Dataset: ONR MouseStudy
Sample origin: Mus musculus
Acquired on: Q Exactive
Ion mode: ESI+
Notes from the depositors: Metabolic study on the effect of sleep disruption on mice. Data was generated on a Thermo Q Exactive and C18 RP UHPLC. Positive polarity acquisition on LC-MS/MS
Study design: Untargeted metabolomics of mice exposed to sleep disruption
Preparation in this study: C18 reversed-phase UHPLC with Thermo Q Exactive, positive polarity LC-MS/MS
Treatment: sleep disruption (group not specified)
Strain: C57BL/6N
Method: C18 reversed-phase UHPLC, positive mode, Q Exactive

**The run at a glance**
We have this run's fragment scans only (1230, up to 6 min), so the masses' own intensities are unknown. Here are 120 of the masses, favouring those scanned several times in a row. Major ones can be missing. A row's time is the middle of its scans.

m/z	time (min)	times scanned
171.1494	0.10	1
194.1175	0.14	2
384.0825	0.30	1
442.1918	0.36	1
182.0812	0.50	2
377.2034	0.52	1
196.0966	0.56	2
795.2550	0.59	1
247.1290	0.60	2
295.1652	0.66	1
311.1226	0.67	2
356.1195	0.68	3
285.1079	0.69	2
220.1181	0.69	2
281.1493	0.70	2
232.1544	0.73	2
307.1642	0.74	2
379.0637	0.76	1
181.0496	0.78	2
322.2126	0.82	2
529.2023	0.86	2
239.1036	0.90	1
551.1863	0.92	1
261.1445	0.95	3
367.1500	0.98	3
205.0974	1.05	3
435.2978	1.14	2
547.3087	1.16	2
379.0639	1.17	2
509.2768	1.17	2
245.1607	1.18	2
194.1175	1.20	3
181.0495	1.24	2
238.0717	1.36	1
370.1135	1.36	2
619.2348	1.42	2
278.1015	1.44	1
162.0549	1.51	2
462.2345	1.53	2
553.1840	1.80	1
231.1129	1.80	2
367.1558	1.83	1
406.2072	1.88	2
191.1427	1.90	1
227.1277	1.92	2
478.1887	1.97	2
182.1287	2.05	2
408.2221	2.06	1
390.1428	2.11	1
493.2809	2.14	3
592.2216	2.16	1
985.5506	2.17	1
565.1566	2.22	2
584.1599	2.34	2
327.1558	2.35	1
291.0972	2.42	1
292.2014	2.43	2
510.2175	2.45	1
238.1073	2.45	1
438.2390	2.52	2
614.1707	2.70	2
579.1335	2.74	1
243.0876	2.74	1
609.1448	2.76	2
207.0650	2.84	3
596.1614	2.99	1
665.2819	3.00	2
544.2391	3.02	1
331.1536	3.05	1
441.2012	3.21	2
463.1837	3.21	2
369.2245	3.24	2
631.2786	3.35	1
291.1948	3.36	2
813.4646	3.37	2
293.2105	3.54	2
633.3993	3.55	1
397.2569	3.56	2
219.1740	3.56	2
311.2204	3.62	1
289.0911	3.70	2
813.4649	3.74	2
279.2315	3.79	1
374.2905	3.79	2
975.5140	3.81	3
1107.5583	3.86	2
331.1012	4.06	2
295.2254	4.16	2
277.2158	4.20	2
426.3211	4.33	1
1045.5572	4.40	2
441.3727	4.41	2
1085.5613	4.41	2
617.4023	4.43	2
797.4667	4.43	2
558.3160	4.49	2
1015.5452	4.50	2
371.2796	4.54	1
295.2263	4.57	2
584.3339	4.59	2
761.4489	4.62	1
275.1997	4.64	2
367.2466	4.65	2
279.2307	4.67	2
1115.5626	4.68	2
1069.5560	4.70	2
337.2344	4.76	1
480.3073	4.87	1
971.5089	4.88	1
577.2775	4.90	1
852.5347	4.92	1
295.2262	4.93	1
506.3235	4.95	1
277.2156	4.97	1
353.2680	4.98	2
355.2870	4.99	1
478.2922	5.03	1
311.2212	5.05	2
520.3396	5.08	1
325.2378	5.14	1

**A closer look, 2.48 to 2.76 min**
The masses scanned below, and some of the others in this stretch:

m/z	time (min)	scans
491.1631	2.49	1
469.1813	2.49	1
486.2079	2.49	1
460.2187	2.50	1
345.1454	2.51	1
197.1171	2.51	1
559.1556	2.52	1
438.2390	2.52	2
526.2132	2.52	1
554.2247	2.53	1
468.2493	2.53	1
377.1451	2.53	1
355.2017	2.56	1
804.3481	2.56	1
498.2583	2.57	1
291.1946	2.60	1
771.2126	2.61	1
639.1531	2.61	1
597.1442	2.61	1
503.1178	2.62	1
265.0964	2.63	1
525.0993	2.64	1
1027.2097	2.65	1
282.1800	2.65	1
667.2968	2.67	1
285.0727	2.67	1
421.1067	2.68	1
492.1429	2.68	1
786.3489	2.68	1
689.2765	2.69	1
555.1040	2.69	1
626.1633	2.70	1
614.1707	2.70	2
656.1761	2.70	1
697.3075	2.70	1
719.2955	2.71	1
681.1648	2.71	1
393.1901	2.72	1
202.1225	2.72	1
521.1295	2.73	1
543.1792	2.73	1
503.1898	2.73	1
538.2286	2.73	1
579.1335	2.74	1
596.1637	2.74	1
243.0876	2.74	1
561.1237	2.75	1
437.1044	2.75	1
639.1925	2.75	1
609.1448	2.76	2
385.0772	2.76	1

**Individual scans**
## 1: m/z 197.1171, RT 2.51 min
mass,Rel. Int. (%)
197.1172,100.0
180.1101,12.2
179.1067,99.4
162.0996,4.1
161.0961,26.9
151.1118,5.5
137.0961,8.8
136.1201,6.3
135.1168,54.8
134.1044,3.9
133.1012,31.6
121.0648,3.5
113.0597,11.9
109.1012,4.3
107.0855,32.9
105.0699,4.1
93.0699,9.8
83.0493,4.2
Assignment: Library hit: Loliolide; C11H16O3; [M+H]+; CC1(C)CC(O)CC2(C)OC(=O)C=C12.
Assigned peaks: 83.0493 C5H7O+ | 93.0699 C7H9+ | 105.0699 C8H9+ (loss of C3H8O3) | 107.0855 C8H11+ (loss of C3H6O3) | 109.1012 C8H13+ (loss of C3H4O3) | 113.0597 C6H9O2+ (loss of C5H8O) | 121.0648 C8H9O+ (loss of C3H8O2) | 133.1012 C10H13+ (loss of CH2O2 + H2O) | 135.1168 C10H15+ (loss of CH2O3) | 137.0961 C9H13O+ (loss of C2H4O2) | 151.1118 C10H15O+ (loss of CH2O2) | 161.0961 C11H13O+ (loss of 2 H2O) | 179.1067 C11H15O2+ (loss of H2O) | 197.1172 precursor

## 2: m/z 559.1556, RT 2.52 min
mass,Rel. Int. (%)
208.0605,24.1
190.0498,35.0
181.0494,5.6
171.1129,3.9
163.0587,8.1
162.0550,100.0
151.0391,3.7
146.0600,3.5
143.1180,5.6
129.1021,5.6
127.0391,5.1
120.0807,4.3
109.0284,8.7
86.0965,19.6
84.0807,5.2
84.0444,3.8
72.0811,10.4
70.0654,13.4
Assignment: Fragments with one fitting formula: 86.0965 C5H12N+, 84.0807 C5H10N+, 72.0811 C4H10N+, 70.0654 C4H8N+. Possible markers: 86.0965 (leucine or isoleucine immonium). Formula candidates: C18H33N4O12P2+ 0.10.

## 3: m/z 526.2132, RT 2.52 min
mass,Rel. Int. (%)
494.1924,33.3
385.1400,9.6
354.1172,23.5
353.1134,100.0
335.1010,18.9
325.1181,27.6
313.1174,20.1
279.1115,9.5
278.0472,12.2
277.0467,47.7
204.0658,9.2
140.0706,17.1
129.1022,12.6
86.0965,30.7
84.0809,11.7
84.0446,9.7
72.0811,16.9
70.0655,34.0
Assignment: Ion formula probably C27H32N3O8+.
Assigned peaks: 70.0655 C4H8N+ | 72.0811 C4H10N+ | 84.0446 C4H6NO+ | 84.0809 C5H10N+ | 86.0965 C5H12N+ | 129.1022 C6H13N2O+ | 140.0706 C7H10NO2+ | 204.0658 C11H10NO3+ | 277.0467 C12H9N2O6+ | 279.1115 C17H15N2O2+ | 313.1174 C17H17N2O4+ | 325.1181 C18H17N2O4+ | 335.1010 C19H15N2O4+ | 353.1134 C19H17N2O5+ | 385.1400 C20H21N2O6+ | 494.1924 C26H28N3O7+ (loss of CH4O)

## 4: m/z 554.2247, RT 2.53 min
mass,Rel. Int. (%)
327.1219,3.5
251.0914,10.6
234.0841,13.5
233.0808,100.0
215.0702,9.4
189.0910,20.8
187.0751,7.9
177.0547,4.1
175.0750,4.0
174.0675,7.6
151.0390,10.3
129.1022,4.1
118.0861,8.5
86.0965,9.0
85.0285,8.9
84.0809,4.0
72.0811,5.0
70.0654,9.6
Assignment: Composition C26H36NO12+; not identified further. Likely class: Lignan glycosides.
Assigned peaks: 85.0285 C4H5O2+ | 151.0390 C8H7O3+ | 177.0547 C10H9O3+ | 187.0751 C12H11O2+ | 189.0910 C12H13O2+ | 215.0702 C13H11O3+ | 233.0808 C13H13O4+ | 251.0914 C13H15O5+

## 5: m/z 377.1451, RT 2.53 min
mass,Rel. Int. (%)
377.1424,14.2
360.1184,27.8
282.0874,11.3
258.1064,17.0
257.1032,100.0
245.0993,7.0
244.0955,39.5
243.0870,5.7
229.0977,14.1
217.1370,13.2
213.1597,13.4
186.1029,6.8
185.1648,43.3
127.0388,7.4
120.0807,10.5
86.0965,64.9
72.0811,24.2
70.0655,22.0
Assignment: Tentatively Riboflavin, Cc1cc2nc3c(=O)[nH]c(=O)nc-3n(CC(O)C(O)C(O)CO)c2cc1C (C17H20N4O6, [M+H]+).
Assigned peaks: 70.0655 C4H8N+ | 72.0811 C4H10N+ | 86.0965 C5H12N+ | 120.0807 C8H10N+ | 127.0388 C6H7O3+ | 186.1029 C11H12N3+ | 229.0977 C13H13N2O2+ | 282.0874 C15H12N3O3+ | 360.1184 C17H18N3O6+ (loss of NH3) | 377.1424 precursor
Ranked candidates for C17H20N4O6 [M+H]+: Riboflavin, Cc1cc2nc3c(=O)[nH]c(=O)nc-3n(CC(O)C(O)C(O)CO)c2cc1C 0.69 | Cc1cc(CC(O)C(O)C(O)CO)c2nc3[nH]c(=O)[nH]c(=O)c3nc2c1C 0.04 | other 0.27

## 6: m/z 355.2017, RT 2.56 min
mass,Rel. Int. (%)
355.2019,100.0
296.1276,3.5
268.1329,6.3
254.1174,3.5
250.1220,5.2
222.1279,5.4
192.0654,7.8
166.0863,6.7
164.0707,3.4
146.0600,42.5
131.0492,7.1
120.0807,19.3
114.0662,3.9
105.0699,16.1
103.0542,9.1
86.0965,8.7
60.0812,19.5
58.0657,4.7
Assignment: Composition C21H27N2O3+; not identified further.
Assigned peaks: 58.0657 C3H8N+ | 60.0812 C3H10N+ | 86.0965 C5H12N+ | 103.0542 C8H7+ | 105.0699 C8H9+ | 120.0807 C8H10N+ | 131.0492 C9H7O+ | 146.0600 C9H8NO+ | 164.0707 C9H10NO2+ | 166.0863 C9H12NO2+ | 192.0654 C10H10NO3+ | 222.1279 C16H16N+ | 250.1220 C17H16NO+ | 254.1174 C16H16NO2+ | 268.1329 C17H18NO2+ (loss of C4H9NO) | 296.1276 C18H18NO3+ (loss of C3H9N) | 355.2019 precursor

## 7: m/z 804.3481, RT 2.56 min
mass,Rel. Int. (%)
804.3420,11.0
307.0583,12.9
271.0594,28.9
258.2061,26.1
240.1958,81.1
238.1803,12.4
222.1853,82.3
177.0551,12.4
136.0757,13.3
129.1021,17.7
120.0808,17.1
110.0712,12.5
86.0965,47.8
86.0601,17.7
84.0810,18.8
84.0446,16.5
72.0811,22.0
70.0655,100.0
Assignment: Fragments with one fitting formula: 120.0808 C8H10N+, 86.0965 C5H12N+, 86.0601 C4H8NO+, 84.0810 C5H10N+, 84.0446 C4H6NO+, 72.0811 C4H10N+, 70.0655 C4H8N+. Possible markers: 120.0808 (phenylalanine immonium), 86.0965 (leucine or isoleucine immonium), 84.0810 (lysine or pipecolate immonium).

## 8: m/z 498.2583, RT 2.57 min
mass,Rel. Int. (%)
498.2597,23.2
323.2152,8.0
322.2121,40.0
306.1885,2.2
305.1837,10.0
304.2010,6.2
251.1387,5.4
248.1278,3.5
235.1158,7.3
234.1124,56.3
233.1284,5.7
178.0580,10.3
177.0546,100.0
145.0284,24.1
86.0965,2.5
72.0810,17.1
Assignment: C27H35N3O6, seen as [M+H]+. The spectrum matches Di-feruloyl-spermidine, O(C)c1cc(C=CC(=O)NCCCNCCCCNC(=O)C=Cc2ccc(O)c(OC)c2)ccc1O (MSI level 2).
Assigned peaks: 145.0284 C9H5O2+ | 177.0546 C10H9O3+ feruloyl acylium | 234.1124 C13H16NO3+ from *CCCNC(=O)C=Cc1ccc(O)c(OC)c1 | 322.2121 C17H28N3O3+ | 498.2597 precursor

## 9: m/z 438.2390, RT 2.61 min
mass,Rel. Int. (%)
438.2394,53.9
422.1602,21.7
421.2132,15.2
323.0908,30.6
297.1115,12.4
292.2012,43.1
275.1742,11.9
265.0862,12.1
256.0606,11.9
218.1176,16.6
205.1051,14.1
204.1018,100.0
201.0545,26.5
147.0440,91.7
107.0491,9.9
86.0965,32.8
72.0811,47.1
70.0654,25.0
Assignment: Likely Dicoumaroyl Spermidine, O=C(C=Cc1ccc(O)cc1)NCCCCNCCCNC(=O)C=Cc1ccc(O)cc1 or a close isomer (C25H31N3O4, [M+H]+).
Assigned peaks: 70.0654 C4H8N+ | 72.0811 C4H10N+ | 86.0965 C5H12N+ | 107.0491 C7H7O+ | 147.0440 C9H7O2+ | 201.0545 C12H9O3+ | 204.1018 C12H14NO2+ | 218.1176 C13H16NO2+ | 256.0606 C14H10NO4+ | 265.0862 C17H13O3+ | 275.1742 C16H23N2O2+ | 292.2012 C16H26N3O2+ | 297.1115 C18H17O4+ | 421.2132 C25H29N2O4+ (loss of NH3) | 438.2394 precursor
Ranked candidates for C25H31N3O4 [M+H]+: Dicoumaroyl Spermidine, O=C(C=Cc1ccc(O)cc1)NCCCCNCCCNC(=O)C=Cc1ccc(O)cc1 0.41 | O=C1CC(c2ccc(O)cc2)NCCCN(C(=O)C=Cc2ccc(O)cc2)CCCCN1 0.10 | other 0.49

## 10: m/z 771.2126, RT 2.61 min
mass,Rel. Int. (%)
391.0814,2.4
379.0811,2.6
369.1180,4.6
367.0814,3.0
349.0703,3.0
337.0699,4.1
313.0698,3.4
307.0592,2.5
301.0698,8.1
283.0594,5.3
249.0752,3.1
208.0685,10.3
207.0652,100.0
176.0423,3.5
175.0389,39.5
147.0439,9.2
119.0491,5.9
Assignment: Composition C37H39O18+; not identified further.
Assigned peaks: 119.0491 C8H7O+ | 147.0439 C9H7O2+ | 175.0389 C10H7O3+ | 207.0652 C11H11O4+ | 283.0594 C16H11O5+ | 301.0698 C16H13O6+ | 337.0699 C19H13O6+ | 369.1180 C17H21O9+

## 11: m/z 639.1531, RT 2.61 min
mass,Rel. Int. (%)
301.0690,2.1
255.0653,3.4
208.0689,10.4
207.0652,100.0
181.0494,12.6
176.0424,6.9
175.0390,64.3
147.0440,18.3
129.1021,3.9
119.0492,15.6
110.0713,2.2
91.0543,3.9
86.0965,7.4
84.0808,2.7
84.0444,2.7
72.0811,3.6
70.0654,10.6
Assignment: Fragments with one fitting formula: 86.0965 C5H12N+, 70.0654 C4H8N+.

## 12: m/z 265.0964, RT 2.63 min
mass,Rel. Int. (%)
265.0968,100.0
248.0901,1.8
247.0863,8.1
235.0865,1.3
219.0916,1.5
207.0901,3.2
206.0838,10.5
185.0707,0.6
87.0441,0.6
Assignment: [M+H]+ of C16H12N2O2, probably Perlolyrine, OCc1ccc(-c2nccc3c2[nH]c2ccccc23)o1.
Assigned peaks: 87.0441 C4H7O2+ | 185.0707 C11H9N2O+ (loss of C5H4O) | 206.0838 C14H10N2+• | 219.0916 C15H11N2+ (loss of CH2O2) | 235.0865 C15H11N2O+ (loss of CH2O) | 247.0863 C16H11N2O+ (loss of H2O) | 265.0968 precursor
Ranked candidates for C16H12N2O2 [M+H]+: Perlolyrine, OCc1ccc(-c2nccc3c2[nH]c2ccccc23)o1 0.73 | other 0.27

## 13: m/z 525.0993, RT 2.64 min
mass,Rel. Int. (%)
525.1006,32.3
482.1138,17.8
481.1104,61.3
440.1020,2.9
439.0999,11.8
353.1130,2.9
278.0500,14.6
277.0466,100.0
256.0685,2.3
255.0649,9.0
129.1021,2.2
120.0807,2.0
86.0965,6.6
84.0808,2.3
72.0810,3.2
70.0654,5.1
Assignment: Likely Malonyldaidzin, O=C(O)CC(=O)OCC1OC(Oc2ccc3c(=O)c(-c4ccc(O)cc4)coc3c2)C(O)C(O)C1O or a close isomer (C24H22O12, [M+Na]+).
Assigned peaks: 255.0649 C15H11O4+ | 277.0466 C15H10NaO4+ | 439.0999 C21H20NaO9+ (loss of C3H2O3) | 481.1104 C23H22NaO10+ (loss of CO2) | 525.1006 precursor
Ranked candidates for C24H22O12 [M+Na]+: Malonyldaidzin, O=C(O)CC(=O)OCC1OC(Oc2ccc3c(=O)c(-c4ccc(O)cc4)coc3c2)C(O)C(O)C1O 0.43 | O=C(O)CC(=O)OCC1OC(Oc2cc(O)c3c(=O)c(-c4ccccc4)coc3c2)C(O)C(O)C1O 0.07 | other 0.50

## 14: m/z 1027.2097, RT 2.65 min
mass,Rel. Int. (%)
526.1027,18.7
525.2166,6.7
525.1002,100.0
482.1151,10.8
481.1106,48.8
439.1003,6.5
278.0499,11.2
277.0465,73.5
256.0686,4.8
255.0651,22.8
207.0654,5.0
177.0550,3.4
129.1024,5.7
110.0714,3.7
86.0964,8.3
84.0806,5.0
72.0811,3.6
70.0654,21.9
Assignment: Comes out with scan 13, and the two masses fit one molecule, C24H22O12, as [M+Na]+ there and [2M+Na]+ here. From this scan alone: Fragments with one fitting formula: 86.0964 C5H12N+, 70.0654 C4H8N+. Possible markers: 70.0654 (proline immonium).

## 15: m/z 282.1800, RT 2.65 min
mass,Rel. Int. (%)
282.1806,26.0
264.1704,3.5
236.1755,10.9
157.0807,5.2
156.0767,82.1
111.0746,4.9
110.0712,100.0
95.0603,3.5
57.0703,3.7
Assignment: [M+H]+ of C14H23N3O3; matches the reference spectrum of CCCCCCCC(=O)NC(Cc1c[nH]cn1)C(=O)O. Ambiguous: His-C8:0 (CCCCCCCC(=O)NC(Cc1ncc[nH]1)C(=O)O) fits too.
Assigned peaks: 95.0603 C5H7N2+ | 110.0712 C5H8N3+ | 156.0767 C6H10N3O2+ | 236.1755 C13H22N3O+ (loss of CH2O2) | 264.1704 C14H22N3O2+ (loss of H2O) | 282.1806 precursor

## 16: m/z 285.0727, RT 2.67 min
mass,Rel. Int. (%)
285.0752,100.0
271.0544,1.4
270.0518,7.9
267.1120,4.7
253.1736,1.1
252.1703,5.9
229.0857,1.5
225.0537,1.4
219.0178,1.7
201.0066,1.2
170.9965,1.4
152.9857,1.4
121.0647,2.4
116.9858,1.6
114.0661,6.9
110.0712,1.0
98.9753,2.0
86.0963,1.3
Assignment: Fragments with one fitting formula: 86.0963 C5H12N+. Possible markers: 86.0963 (leucine or isoleucine immonium).

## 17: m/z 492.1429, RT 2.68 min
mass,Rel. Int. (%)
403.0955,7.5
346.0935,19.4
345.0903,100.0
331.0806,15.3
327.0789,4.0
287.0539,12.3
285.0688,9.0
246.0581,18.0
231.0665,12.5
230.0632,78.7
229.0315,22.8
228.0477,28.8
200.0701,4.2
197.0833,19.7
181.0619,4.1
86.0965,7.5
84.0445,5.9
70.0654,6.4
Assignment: Fragments with one fitting formula: 86.0965 C5H12N+, 84.0445 C4H6NO+, 70.0654 C4H8N+. Formula candidates: C22H26N3O8S+ 0.09.

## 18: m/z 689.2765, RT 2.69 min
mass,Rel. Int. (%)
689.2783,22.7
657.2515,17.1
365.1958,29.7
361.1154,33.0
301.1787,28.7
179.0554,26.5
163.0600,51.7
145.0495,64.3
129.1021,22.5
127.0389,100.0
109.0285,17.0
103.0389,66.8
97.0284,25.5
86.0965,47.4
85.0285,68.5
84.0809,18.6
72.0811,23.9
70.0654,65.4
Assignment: Ion formula probably C34H42N4NaO10+. Another ion of the same compound would help confirm this.
Assigned peaks: 70.0654 C4H8N+ | 72.0811 C4H10N+ | 84.0809 C5H10N+ | 85.0285 C4H5O2+ | 86.0965 C5H12N+ | 97.0284 C5H5O2+ | 103.0389 C4H7O3+ | 109.0285 C6H5O2+ | 127.0389 C6H7O3+ | 129.1021 C6H13N2O+ | 657.2515 C33H38N4NaO9+ (loss of CH4O) | 689.2783 precursor

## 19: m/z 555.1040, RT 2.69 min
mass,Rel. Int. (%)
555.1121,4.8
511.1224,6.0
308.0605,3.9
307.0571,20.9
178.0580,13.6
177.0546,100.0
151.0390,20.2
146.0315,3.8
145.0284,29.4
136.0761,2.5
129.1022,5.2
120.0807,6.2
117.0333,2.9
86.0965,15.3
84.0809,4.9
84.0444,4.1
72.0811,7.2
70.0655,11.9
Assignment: Fragments with one fitting formula: 120.0807 C8H10N+, 86.0965 C5H12N+, 72.0811 C4H10N+, 70.0655 C4H8N+. Possible markers: 86.0965 (leucine or isoleucine immonium).

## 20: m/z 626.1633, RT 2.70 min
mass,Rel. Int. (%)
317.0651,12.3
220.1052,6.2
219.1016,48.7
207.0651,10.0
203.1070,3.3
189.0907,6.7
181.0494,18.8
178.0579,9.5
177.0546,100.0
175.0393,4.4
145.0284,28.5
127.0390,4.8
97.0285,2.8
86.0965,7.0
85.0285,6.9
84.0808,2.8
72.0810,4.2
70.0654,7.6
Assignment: Fragments with one fitting formula: 86.0965 C5H12N+, 85.0285 C4H5O2+, 70.0654 C4H8N+.

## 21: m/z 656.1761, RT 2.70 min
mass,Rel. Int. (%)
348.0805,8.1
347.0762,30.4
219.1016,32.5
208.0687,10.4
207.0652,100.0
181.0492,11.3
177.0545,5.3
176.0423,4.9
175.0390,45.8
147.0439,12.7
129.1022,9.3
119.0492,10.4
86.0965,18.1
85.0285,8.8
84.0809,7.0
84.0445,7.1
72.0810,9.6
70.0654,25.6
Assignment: Ion formula probably C28H34NO17+.
Assigned peaks: 85.0285 C4H5O2+ | 119.0492 C8H7O+ | 147.0439 C9H7O2+ | 175.0390 C10H7O3+ | 177.0545 C10H9O3+ | 181.0492 C9H9O4+ | 207.0652 C11H11O4+ | 219.1016 C13H15O3+ | 347.0762 C17H15O8+

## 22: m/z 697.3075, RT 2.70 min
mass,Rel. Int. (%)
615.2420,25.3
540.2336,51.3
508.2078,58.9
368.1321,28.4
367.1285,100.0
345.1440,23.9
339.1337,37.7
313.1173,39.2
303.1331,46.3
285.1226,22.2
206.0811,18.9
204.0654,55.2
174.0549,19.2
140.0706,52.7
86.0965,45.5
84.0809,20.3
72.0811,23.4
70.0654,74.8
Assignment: Fragments with one fitting formula: 86.0965 C5H12N+, 84.0809 C5H10N+, 72.0811 C4H10N+, 70.0654 C4H8N+. Possible markers: 86.0965 (leucine or isoleucine immonium), 84.0809 (lysine or pipecolate immonium), 70.0654 (proline immonium).

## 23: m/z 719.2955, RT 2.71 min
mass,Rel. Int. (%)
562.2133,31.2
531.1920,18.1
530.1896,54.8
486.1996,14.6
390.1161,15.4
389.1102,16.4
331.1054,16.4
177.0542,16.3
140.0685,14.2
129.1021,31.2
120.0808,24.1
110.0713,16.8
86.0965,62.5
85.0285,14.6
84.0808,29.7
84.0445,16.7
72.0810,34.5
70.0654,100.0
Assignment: Fragments with one fitting formula: 120.0808 C8H10N+, 86.0965 C5H12N+, 85.0285 C4H5O2+, 84.0808 C5H10N+, 84.0445 C4H6NO+, 72.0810 C4H10N+, 70.0654 C4H8N+. Possible markers: 120.0808 (phenylalanine immonium), 86.0965 (leucine or isoleucine immonium), 84.0808 (lysine or pipecolate immonium).

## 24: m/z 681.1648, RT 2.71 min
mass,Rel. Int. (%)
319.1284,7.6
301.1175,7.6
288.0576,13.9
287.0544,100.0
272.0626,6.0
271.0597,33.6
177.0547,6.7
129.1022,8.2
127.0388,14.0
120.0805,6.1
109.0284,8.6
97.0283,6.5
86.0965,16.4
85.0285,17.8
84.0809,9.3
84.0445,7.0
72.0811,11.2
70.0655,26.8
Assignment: Fragments with one fitting formula: 120.0805 C8H10N+, 86.0965 C5H12N+, 85.0285 C4H5O2+, 84.0809 C5H10N+, 84.0445 C4H6NO+, 72.0811 C4H10N+, 70.0655 C4H8N+. Possible markers: 86.0965 (leucine or isoleucine immonium), 70.0655 (proline immonium).

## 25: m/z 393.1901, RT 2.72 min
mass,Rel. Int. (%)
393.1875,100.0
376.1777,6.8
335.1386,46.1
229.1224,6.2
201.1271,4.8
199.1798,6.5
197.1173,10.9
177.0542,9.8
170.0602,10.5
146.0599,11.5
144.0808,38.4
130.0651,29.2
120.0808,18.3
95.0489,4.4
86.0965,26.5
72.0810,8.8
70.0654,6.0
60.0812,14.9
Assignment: Fragments with one fitting formula: 144.0808 C10H10N+, 130.0651 C9H8N+, 120.0808 C8H10N+, 86.0965 C5H12N+, 72.0810 C4H10N+, 70.0654 C4H8N+, 60.0812 C3H10N+. Possible markers: 130.0651 (indole methylene), 120.0808 (phenylalanine immonium), 86.0965 (leucine or isoleucine immonium).

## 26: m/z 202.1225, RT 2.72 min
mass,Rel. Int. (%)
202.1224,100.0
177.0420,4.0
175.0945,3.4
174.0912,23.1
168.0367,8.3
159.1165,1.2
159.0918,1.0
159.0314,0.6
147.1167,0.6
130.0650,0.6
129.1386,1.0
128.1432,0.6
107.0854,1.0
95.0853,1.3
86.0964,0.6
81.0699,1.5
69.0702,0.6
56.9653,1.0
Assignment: Likely formula C13H15NO ([M+H]+, ion C13H16NO+). A better scan would help confirm this.
Assigned peaks: 81.0699 C6H9+ | 95.0853 C7H11+ | 107.0854 C8H11+ (loss of C5H5NO) | 159.1165 C12H15+ (loss of HNCO) | 174.0912 C11H12NO+ (loss of C2H4) | 202.1224 precursor
Ranked candidates for C13H15NO [M+H]+: 6-ethoxy-2,4-dimethylquinoline, CCOc1ccc2nc(C)cc(C)c2c1 0.41 | other 0.59

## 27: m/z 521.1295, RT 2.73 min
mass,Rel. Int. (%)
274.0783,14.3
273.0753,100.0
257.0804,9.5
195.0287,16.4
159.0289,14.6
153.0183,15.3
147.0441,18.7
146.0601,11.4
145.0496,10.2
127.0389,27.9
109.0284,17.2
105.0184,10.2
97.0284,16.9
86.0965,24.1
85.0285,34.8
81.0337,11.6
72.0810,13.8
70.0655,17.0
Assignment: Fragments with one fitting formula: 105.0184 C3H5O4+, 86.0965 C5H12N+, 85.0285 C4H5O2+, 72.0810 C4H10N+, 70.0655 C4H8N+. Possible markers: 86.0965 (leucine or isoleucine immonium), 70.0655 (proline immonium).

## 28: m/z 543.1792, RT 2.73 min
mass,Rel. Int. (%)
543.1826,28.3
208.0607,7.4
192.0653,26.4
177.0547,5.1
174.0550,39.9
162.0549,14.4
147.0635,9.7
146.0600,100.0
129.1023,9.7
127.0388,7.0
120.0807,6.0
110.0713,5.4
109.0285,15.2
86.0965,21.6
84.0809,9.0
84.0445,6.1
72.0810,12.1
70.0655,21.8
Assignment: Fragments with one fitting formula: 120.0807 C8H10N+, 86.0965 C5H12N+, 84.0809 C5H10N+, 84.0445 C4H6NO+, 72.0810 C4H10N+, 70.0655 C4H8N+. Possible markers: 86.0965 (leucine or isoleucine immonium), 70.0655 (proline immonium).

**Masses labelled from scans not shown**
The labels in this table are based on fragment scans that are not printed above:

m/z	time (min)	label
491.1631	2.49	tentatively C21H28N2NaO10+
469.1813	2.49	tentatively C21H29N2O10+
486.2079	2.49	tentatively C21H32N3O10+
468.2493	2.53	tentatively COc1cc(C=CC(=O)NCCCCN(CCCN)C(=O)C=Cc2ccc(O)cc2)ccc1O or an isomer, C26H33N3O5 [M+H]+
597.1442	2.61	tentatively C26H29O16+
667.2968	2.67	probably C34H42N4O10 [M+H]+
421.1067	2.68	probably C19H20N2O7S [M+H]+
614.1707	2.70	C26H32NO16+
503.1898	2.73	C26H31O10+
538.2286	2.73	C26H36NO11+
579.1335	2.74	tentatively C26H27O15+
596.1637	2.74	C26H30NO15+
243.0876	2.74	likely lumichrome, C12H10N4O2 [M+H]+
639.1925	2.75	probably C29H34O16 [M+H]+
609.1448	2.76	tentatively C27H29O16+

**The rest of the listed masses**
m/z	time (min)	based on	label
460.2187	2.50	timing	probably [M+Na]+ of the molecule that gives 438.2390 (likely Dicoumaroyl Spermidine or an isomer)
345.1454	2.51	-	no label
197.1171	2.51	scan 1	putatively Loliolide, C11H16O3 [M+H]+
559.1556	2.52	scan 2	no label
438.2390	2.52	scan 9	likely Dicoumaroyl Spermidine or an isomer, C25H31N3O4 [M+H]+
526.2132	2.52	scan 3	tentatively C27H32N3O8+
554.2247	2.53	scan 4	C26H36NO12+
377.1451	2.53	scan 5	tentatively Riboflavin, C17H20N4O6 [M+H]+
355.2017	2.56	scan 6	C21H27N2O3+
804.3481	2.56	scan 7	no label
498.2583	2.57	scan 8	putatively Di-feruloyl-spermidine, C27H35N3O6 [M+H]+
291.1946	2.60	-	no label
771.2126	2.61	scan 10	C37H39O18+
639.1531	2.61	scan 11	no label
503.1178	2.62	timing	probably [M+H]+ of the molecule that gives 525.0993 (likely Malonyldaidzin or an isomer)
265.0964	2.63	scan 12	likely Perlolyrine, C16H12N2O2 [M+H]+
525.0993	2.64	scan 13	likely Malonyldaidzin or an isomer, C24H22O12 [M+Na]+
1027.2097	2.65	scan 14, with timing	probably [2M+Na]+ of the molecule that gives 525.0993 (likely Malonyldaidzin or an isomer)
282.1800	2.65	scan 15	putatively CCCCCCCC(=O)NC(Cc1c[nH]cn1)C(=O)O or an isomer, C14H23N3O3 [M+H]+
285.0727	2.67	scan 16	no label
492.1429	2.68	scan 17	no label
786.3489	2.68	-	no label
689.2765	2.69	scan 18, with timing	probably [M+Na]+ of the molecule that gives 667.2968 (C34H42N4O10)
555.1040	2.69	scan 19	no label
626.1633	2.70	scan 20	no label
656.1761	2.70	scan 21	tentatively C28H34NO17+
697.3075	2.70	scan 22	no label
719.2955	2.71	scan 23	no label
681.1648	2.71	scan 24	no label
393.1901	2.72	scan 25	no label
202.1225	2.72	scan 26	probably C13H15NO [M+H]+
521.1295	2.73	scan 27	no label
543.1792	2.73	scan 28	no label
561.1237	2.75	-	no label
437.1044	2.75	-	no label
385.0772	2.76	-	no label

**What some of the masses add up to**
- At 2.52 min, 2 masses probably come from one molecule, likely Dicoumaroyl Spermidine or an isomer (C25H31N3O4): 438.2390 [M+H]+ and 460.2187 [M+Na]+.
- At 2.64 min, 3 masses probably come from one molecule, likely Malonyldaidzin or an isomer (C24H22O12): 525.0993 [M+Na]+, 503.1178 [M+H]+ and 1027.2097 [2M+Na]+.
- At 2.67 min, 2 masses probably come from one molecule, C34H42N4O10: 667.2968 [M+H]+ and 689.2765 [M+Na]+.